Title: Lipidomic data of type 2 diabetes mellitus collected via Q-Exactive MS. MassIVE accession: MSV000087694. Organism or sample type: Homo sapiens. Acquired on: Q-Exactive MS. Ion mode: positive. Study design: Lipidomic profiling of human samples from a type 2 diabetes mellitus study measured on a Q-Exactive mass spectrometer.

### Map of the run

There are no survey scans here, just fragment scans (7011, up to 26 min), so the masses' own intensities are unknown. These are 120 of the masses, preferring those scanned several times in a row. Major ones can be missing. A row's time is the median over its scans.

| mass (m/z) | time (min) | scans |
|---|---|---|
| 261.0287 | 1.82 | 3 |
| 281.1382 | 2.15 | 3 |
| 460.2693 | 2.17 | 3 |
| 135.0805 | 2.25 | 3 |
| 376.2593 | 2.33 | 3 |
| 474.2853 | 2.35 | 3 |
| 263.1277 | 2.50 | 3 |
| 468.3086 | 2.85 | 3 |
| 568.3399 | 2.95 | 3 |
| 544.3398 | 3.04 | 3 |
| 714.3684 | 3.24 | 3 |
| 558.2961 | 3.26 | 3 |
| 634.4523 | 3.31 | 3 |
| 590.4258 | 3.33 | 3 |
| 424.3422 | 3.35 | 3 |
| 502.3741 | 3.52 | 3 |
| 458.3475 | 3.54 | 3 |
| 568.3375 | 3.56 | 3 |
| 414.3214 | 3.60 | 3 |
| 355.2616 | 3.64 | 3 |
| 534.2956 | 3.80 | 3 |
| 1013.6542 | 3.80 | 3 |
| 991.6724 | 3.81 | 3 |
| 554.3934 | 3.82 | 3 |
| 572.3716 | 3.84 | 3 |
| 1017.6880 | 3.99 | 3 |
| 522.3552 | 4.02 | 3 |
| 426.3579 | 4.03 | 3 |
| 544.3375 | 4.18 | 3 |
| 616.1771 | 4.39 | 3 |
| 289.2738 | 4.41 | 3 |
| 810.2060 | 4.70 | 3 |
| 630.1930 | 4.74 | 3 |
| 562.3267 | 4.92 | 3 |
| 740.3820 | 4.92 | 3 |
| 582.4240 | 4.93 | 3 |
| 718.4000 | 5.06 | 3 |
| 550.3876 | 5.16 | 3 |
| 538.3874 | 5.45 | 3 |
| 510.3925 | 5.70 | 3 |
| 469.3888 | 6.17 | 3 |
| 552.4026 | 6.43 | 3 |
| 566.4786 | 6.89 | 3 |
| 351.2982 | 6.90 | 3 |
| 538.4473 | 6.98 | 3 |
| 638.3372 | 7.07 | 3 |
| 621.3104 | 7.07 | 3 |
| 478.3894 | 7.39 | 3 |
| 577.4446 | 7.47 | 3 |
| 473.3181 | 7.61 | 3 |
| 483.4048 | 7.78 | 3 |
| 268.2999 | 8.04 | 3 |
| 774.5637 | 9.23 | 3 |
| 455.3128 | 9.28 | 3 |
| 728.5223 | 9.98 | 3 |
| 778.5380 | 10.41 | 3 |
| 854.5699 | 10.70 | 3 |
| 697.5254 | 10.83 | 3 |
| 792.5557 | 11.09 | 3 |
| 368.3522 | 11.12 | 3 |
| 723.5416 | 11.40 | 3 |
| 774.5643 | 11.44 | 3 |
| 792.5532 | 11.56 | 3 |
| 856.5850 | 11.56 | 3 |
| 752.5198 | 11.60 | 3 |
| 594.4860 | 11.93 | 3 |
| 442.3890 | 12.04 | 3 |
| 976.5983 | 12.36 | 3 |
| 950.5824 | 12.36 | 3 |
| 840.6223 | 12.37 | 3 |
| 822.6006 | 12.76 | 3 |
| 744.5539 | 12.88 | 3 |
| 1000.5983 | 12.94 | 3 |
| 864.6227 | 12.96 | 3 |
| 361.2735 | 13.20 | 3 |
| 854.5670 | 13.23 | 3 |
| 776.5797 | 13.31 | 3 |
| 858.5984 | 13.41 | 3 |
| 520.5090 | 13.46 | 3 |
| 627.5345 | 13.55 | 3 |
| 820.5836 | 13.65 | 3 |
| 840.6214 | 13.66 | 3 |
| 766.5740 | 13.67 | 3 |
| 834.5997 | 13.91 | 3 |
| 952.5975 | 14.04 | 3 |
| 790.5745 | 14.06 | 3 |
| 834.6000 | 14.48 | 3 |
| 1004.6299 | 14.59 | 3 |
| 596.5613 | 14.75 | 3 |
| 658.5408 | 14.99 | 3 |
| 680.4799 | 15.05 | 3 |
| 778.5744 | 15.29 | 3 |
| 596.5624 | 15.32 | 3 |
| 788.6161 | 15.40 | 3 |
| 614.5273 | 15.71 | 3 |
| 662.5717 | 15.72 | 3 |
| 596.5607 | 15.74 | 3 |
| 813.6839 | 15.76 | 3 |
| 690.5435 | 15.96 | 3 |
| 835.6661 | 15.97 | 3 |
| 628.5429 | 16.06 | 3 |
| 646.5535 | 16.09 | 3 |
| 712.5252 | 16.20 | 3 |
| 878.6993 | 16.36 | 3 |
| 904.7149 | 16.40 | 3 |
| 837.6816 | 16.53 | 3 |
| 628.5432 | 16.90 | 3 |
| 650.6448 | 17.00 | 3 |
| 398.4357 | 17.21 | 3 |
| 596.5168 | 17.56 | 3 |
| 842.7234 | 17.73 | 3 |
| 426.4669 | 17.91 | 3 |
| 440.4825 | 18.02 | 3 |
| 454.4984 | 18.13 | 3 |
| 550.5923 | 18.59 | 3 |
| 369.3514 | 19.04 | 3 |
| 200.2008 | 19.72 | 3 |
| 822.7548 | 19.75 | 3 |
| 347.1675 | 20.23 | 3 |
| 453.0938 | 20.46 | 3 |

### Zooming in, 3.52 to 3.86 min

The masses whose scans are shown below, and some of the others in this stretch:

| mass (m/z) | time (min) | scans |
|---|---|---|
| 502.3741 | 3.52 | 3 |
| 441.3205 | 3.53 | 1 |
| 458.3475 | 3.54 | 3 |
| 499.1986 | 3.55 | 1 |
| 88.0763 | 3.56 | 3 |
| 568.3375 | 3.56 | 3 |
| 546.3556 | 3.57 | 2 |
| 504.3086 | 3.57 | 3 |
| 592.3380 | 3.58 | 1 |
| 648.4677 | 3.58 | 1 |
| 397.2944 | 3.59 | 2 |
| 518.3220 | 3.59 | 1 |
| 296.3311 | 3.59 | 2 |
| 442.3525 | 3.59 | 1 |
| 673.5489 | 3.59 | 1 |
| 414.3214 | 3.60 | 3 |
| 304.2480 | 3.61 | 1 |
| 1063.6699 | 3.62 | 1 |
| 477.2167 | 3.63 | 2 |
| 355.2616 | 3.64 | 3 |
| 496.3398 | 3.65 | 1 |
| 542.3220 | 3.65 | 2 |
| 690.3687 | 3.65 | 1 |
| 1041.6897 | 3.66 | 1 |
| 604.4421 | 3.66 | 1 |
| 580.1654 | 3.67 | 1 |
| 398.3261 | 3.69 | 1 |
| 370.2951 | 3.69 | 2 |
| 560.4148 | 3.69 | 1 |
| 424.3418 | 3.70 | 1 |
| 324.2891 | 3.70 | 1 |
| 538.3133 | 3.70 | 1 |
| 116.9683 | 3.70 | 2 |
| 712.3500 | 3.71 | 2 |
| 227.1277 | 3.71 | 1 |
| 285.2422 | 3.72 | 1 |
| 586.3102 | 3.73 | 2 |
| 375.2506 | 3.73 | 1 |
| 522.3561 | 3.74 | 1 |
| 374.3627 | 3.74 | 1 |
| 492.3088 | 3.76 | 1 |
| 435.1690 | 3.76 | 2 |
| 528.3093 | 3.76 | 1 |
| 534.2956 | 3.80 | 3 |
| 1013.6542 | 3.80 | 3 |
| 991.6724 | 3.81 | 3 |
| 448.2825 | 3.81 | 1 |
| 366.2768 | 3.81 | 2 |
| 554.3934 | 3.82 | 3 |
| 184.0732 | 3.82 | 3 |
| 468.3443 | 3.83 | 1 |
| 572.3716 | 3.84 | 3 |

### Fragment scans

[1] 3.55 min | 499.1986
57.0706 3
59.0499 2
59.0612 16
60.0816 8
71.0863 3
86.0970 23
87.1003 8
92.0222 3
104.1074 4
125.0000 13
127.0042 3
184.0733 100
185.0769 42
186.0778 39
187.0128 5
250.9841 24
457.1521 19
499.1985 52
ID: Losses from the precursor: C3H6 to 457.1521. By mass alone: 86.0970 C5H12N+.

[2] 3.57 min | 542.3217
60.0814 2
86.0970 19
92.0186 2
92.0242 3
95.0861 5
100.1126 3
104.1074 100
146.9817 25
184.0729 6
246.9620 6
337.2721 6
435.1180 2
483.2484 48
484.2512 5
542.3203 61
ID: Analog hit: LPC 18:1 | [M+Na]+ | delta -2.0157 | -H2. So [M+Na]+ of C26H50NO7P. Likely change: two fewer hydrogens (one more ring or double bond). Treat the relationship as a lead only.
Assigned peaks: 86.0970 C5H12N+; 95.0861 C7H11+; 104.1074 C5H14NO+; 146.9817 C2H5NaO4P+; 337.2721 C19H38NaO3+; 483.2484 C23H41NaO7P+ (C3H9N lost); 542.3203 C26H50NNaO7P+ precursor

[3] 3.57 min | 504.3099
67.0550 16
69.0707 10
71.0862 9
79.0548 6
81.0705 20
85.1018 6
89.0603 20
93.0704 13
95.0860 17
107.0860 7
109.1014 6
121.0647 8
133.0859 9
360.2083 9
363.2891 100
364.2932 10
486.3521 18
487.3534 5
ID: Fragments are those of a lysophosphatidylethanolamine. Mass fits LPE 20:3, C25H46NO7P, as [M+H]+.
Assigned peaks: 67.0550 C5H7+; 69.0707 C5H9+; 71.0862 C5H11+; 79.0548 C6H7+; 81.0705 C6H9+; 85.1018 C6H13+; 93.0704 C7H9+; 95.0860 C7H11+; 107.0860 C8H11+; 109.1014 C8H13+; 121.0647 C8H9O+

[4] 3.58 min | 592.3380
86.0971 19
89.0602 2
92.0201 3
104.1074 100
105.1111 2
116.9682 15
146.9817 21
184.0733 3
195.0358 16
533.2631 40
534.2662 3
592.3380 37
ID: Probably LPC 22:5, C30H52NO7P, as [M+Na]+.
Assigned peaks: 86.0971 C5H12N+; 104.1074 C5H14NO+; 146.9817 C2H5NaO4P+; 592.3380 C30H52NNaO7P+ precursor

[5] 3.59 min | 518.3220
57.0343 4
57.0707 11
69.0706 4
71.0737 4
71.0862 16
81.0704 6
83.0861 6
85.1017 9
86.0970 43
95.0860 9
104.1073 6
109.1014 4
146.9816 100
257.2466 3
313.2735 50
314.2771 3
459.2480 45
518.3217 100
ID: Probably LPC 16:0, C24H50NO7P, as [M+Na]+.
Assigned peaks: 57.0707 C4H9+; 71.0862 C5H11+; 81.0704 C6H9+; 83.0861 C6H11+; 85.1017 C6H13+; 86.0970 C5H12N+; 95.0860 C7H11+; 104.1073 C5H14NO+; 109.1014 C8H13+; 146.9816 C2H5NaO4P+; 518.3217 C24H50NNaO7P+ precursor

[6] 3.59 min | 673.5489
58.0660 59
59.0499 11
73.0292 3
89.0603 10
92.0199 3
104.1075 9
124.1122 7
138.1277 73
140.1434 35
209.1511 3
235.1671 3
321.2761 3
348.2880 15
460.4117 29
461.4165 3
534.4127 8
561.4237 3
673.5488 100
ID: By mass alone: 140.1434 C9H18N+, 138.1277 C9H16N+, 124.1122 C8H14N+, 104.1075 C5H14NO+, 89.0603 C4H9O2+.

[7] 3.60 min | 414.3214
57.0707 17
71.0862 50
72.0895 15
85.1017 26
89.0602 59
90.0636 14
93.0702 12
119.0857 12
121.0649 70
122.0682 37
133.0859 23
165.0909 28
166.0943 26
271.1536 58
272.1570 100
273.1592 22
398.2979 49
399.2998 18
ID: Composition C23H44NO5+; not identified further.

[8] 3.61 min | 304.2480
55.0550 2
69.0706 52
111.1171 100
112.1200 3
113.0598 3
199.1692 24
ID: [M+NH4]+ of C16H30O4, probably 2,2,4-Trimethyl-1,3-pentadienol diisobutyrate, CC(C)C(=O)OCC(C)(C)C(OC(=O)C(C)C)C(C)C. Likely class: Carboxylic acids and derivatives.
Assigned peaks: 69.0706 C5H9+; 111.1171 C8H15+; 199.1692 C12H23O2+
Chance of each structure for C16H30O4 [M+NH4]+: 2,2,4-Trimethyl-1,3-pentadienol diisobutyrate, CC(C)C(=O)OCC(C)(C)C(OC(=O)C(C)C)C(C)C: 0.87; (3-butanoyloxy-2,2,4-trimethylpentyl) butanoate, CCCC(=O)OCC(C)(C)C(OC(=O)CCC)C(C)C: 0.04; other: 0.09

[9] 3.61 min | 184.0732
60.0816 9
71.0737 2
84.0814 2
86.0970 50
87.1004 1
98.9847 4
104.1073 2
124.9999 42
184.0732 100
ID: Composition C5H15NO4P+; not identified further.
Assigned peaks: 60.0816 C3H10N+; 84.0814 C5H10N+; 86.0970 C5H12N+ (H3PO4 lost); 98.9847 H4O4P+ (C5H11N lost); 124.9999 C2H6O4P+ (C3H9N lost); 184.0732 C5H15NO4P+ precursor

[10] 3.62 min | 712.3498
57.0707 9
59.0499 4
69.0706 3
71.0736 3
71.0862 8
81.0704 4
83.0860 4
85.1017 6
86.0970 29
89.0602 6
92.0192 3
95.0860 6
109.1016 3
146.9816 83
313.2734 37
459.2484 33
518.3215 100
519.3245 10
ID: By mass alone: 95.0860 C7H11+, 89.0602 C4H9O2+, 86.0970 C5H12N+, 85.1017 C6H13+, 71.0862 C5H11+. Often a marker: 86.0970 (leucine or isoleucine immonium); isomers are possible.

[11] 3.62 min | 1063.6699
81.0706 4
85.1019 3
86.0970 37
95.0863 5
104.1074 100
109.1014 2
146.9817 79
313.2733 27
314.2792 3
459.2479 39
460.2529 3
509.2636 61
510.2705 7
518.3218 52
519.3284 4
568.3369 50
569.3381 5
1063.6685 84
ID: By mass alone: 104.1074 C5H14NO+, 95.0863 C7H11+, 86.0970 C5H12N+. Often a marker: 104.1074 (choline); isomers are possible.

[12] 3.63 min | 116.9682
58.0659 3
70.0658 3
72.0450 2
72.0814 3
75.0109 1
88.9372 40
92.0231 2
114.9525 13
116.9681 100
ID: Likely inorganic or metal-containing ion.

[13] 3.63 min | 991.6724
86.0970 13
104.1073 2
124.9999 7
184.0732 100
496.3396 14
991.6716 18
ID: Composition C48H101N2O14P2+; not identified further. Likely class: Glycerophospholipids.
Assigned peaks: 86.0970 C5H12N+; 124.9999 C2H6O4P+; 184.0732 C5H15NO4P+; 991.6716 C48H101N2O14P2+ precursor

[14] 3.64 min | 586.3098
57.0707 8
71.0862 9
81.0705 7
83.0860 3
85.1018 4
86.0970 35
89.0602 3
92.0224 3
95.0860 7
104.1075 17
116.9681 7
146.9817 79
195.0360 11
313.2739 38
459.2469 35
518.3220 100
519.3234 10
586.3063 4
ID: By mass alone: 104.1075 C5H14NO+, 95.0860 C7H11+, 86.0970 C5H12N+, 81.0705 C6H9+, 71.0862 C5H11+. Often a marker: 104.1075 (choline), 86.0970 (leucine or isoleucine immonium); isomers are possible.

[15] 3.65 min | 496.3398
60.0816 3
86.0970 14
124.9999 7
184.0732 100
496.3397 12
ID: Composition C24H51NO7P+; not identified further.
Assigned peaks: 86.0970 C5H12N+; 124.9999 C2H6O4P+; 184.0732 C5H15NO4P+; 496.3397 C24H51NO7P+ precursor

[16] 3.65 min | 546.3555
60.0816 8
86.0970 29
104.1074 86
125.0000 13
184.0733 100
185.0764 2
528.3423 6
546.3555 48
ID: Fragments are those of a lysophosphatidylcholine. Mass fits LPC 20:3, C28H52NO7P, as [M+H]+.
Assigned peaks: 60.0816 C3H10N+; 86.0970 C5H12N+; 104.1074 C5H14NO+; 125.0000 C2H6O4P+; 184.0733 C5H15NO4P+; 546.3555 C28H53NO7P+ precursor

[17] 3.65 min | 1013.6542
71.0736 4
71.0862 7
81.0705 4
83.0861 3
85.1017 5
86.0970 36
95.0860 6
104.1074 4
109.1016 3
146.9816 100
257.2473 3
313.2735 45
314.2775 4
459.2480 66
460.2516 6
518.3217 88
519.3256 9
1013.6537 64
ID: Composition C48H100N2NaO14P2+; not identified further. Likely class: Glycerophospholipids.
Assigned peaks: 71.0862 C5H11+; 85.1017 C6H13+; 86.0970 C5H12N+; 95.0860 C7H11+; 1013.6537 C48H100N2NaO14P2+ precursor

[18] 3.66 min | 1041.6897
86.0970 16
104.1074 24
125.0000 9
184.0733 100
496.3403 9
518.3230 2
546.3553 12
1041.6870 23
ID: By mass alone: 104.1074 C5H14NO+, 86.0970 C5H12N+. Often a marker: 104.1074 (choline); isomers are possible.

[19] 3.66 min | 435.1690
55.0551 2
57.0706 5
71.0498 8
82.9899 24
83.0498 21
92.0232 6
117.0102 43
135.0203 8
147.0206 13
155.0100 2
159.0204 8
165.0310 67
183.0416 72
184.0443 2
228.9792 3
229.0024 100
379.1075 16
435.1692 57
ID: Ion C19H33O7P2+, likely [M+H]+ of C19H32O7P2; structure open. Likely class: Benzene and substituted derivatives.
Assigned peaks: 57.0706 C4H9+; 71.0498 C4H7O+; 82.9899 H4O3P+; 83.0498 C5H7O+; 135.0203 C4H8O3P+; 147.0206 C5H8O3P+; 159.0204 C6H8O3P+; 165.0310 C5H10O4P+; 229.0024 C5H11O6P2+; 379.1075 C15H25O7P2+ (C4H8 lost); 435.1692 C19H33O7P2+ precursor
Chance of each structure for C19H32O7P2 [M+H]+: CC(C)(C)c1ccc(OP2OCC(CO)(COP(O)O)CO2)c(C(C)(C)C)c1 (in silico): 0.20; other: 0.80

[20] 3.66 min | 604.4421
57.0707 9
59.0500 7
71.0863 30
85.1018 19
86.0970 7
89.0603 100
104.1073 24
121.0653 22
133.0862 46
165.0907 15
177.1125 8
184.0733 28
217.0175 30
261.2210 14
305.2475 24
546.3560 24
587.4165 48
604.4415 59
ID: Composition C32H62NO9+; not identified further. Likely class: Phenol ethers.
Assigned peaks: 57.0707 C4H9+; 59.0500 C3H7O+; 71.0863 C5H11+; 85.1018 C6H13+; 121.0653 C8H9O+; 165.0907 C10H13O2+; 587.4165 C32H59O9+ (NH3 lost); 604.4415 C32H62NO9+ precursor

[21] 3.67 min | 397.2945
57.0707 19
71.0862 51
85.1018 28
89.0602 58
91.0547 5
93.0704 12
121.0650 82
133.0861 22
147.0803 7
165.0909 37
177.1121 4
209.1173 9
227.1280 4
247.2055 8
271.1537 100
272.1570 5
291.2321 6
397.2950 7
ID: Composition C23H41O5+; not identified further.
Assigned peaks: 57.0707 C4H9+; 71.0862 C5H11+; 85.1018 C6H13+; 91.0547 C7H7+; 93.0704 C7H9+; 121.0650 C8H9O+; 147.0803 C10H11O+; 165.0909 C10H13O2+; 209.1173 C12H17O3+; 227.1280 C12H19O4+; 247.2055 C17H27O+; 291.2321 C19H31O2+; 397.2950 C23H41O5+ precursor

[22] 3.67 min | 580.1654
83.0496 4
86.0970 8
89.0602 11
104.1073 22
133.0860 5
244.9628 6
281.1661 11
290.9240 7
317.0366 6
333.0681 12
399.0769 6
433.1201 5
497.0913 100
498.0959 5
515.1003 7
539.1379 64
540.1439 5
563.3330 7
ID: By mass alone: 133.0860 C6H13O3+, 104.1073 C5H14NO+, 89.0602 C4H9O2+, 86.0970 C5H12N+. Often a marker: 104.1073 (choline); isomers are possible.

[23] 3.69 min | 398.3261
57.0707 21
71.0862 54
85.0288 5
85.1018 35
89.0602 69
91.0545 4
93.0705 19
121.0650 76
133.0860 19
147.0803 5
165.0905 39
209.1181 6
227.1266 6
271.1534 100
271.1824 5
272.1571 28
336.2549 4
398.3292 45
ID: Ion C23H44NO4+, likely [M+NH4]+ of C23H40O4; structure open. Likely class: Phenol ethers.
Assigned peaks: 57.0707 C4H9+; 71.0862 C5H11+; 85.0288 C4H5O2+; 85.1018 C6H13+; 93.0705 C7H9+; 121.0650 C8H9O+; 147.0803 C10H11O+; 209.1181 C12H17O3+; 336.2549 C20H34NO3+; 398.3292 C23H44NO4+ precursor

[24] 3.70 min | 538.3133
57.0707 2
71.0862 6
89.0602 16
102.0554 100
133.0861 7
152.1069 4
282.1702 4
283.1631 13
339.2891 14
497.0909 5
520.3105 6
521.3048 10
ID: Tentative composition C25H49NO9P+. The call may need more than this one scan.
Assigned peaks: 71.0862 C5H11+; 89.0602 C4H9O2+; 102.0554 C4H8NO2+; 133.0861 C6H13O3+; 282.1702 C15H24NO4+

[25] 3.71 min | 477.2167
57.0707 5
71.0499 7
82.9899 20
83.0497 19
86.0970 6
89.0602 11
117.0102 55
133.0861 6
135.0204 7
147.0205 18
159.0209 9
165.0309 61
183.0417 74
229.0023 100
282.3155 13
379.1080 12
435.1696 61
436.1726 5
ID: By mass alone: 133.0861 C6H13O3+, 89.0602 C4H9O2+, 86.0970 C5H12N+, 83.0497 C5H7O+, 71.0499 C4H7O+.

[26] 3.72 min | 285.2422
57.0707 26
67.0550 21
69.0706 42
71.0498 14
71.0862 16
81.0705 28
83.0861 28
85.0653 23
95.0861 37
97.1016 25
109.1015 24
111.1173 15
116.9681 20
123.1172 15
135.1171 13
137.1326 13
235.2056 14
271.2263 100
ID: Ion C17H33O3+, likely [M+H]+ of C17H32O3; structure open.
Assigned peaks: 57.0707 C4H9+; 67.0550 C5H7+; 69.0706 C5H9+; 71.0498 C4H7O+; 71.0862 C5H11+; 81.0705 C6H9+; 83.0861 C6H11+; 85.0653 C5H9O+; 95.0861 C7H11+; 97.1016 C7H13+; 109.1015 C8H13+; 111.1173 C8H15+; 123.1172 C9H15+; 135.1171 C10H15+; 137.1326 C10H17+; 235.2056 C16H27O+
Chance of each structure for C17H32O3 [M+H]+: methyl 12-oxohexadecanoate, CCCCC(=O)CCCCCCCCCCC(=O)OC: 0.10; methyl 11-oxohexadecanoate, CCCCCC(=O)CCCCCCCCCC(=O)OC: 0.03; other: 0.87

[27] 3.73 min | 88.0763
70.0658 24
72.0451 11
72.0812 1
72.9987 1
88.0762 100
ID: Ion C4H10NO+, likely [M+H]+ of C4H9NO; structure open.
Assigned peaks: 70.0658 C4H8N+ (H2O lost); 72.0451 C3H6NO+ (CH4 lost); 88.0762 C4H10NO+ precursor

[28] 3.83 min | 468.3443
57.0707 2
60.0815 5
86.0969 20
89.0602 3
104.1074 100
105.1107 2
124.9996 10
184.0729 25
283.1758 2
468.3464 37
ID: Probably LPC O-15:0, C23H50NO6P, as [M+H]+.
Assigned peaks: 60.0815 C3H10N+; 86.0969 C5H12N+; 104.1074 C5H14NO+; 124.9996 C2H6O4P+; 468.3464 C23H51NO6P+ precursor

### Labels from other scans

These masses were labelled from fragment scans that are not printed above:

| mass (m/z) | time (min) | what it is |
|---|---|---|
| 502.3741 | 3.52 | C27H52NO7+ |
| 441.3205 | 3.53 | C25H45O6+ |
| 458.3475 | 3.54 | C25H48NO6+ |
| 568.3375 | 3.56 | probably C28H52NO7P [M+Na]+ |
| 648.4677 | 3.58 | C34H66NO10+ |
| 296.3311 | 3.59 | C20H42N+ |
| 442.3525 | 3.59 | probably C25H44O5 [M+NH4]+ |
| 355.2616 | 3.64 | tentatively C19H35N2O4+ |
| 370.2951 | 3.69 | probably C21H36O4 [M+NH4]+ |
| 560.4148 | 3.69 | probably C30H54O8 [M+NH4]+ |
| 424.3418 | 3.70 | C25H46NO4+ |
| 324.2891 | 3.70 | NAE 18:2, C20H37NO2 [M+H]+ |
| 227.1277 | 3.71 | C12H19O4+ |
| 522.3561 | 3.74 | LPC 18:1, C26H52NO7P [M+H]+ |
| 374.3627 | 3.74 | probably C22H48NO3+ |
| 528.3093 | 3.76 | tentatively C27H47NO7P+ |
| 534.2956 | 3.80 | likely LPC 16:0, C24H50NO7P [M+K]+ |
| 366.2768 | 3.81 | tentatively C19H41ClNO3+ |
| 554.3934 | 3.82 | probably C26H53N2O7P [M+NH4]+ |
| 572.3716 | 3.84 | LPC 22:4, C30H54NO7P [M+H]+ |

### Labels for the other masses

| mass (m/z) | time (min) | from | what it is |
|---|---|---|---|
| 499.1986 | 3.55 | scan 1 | no label |
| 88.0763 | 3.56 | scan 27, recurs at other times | probably C4H9NO [M+H]+ (perhaps background, or a peak's tail) |
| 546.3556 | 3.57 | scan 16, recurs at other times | LPC 20:3, C28H52NO7P [M+H]+ (perhaps background, or a peak's tail) |
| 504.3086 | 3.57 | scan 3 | LPE 20:3, C25H46NO7P [M+H]+ |
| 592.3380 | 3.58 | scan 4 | likely LPC 22:5, C30H52NO7P [M+Na]+ |
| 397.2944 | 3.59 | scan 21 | C23H41O5+ |
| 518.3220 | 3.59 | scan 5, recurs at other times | likely LPC 16:0, C24H50NO7P [M+Na]+ (perhaps background, or a peak's tail) |
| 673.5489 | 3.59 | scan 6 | no label |
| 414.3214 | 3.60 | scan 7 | probably C23H44NO5+ |
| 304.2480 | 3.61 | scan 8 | likely 2,2,4-Trimethyl-1,3-pentadienol diisobutyrate, C16H30O4 [M+NH4]+, usually a lab contaminant |
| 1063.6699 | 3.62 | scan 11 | no label |
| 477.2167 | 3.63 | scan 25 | no label |
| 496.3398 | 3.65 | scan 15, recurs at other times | C24H51NO7P+ (perhaps background, or a peak's tail) |
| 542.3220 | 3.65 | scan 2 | probably C26H50NO7P [M+Na]+ |
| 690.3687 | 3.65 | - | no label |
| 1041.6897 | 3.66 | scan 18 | no label |
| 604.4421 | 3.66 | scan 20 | C32H62NO9+ |
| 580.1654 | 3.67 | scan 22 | no label |
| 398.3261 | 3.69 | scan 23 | probably C23H40O4 [M+NH4]+ |
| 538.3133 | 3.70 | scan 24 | tentatively C25H49NO9P+ |
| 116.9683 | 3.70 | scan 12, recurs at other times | probably an inorganic or metal-containing ion (perhaps background, or a peak's tail) |
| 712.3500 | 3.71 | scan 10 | no label |
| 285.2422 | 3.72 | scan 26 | probably C17H32O3 [M+H]+ |
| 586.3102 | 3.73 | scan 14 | no label |
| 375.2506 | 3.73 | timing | probably [M+Na]+ of the molecule that gives 370.2951 (C21H36O4) |
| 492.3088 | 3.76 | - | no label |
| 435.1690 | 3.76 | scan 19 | probably C19H32O7P2 [M+H]+ |
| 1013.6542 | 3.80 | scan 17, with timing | probably [2M+Na]+ of the molecule that gives 534.2956 (likely LPC 16:0) |
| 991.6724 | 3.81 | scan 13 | C48H101N2O14P2+ |
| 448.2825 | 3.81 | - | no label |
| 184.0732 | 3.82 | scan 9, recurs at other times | C5H15NO4P+ (perhaps background, or a peak's tail) |
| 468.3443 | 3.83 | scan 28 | likely LPC O-15:0, C23H50NO6P [M+H]+ |

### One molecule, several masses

- At 3.69 min, 2 masses probably come from one molecule, C21H36O4: 370.2951 [M+NH4]+ and 375.2506 [M+Na]+.
- At 3.80 min, 2 masses probably come from one molecule, likely LPC 16:0 (C24H50NO7P): 534.2956 [M+K]+ and 1013.6542 [2M+Na]+.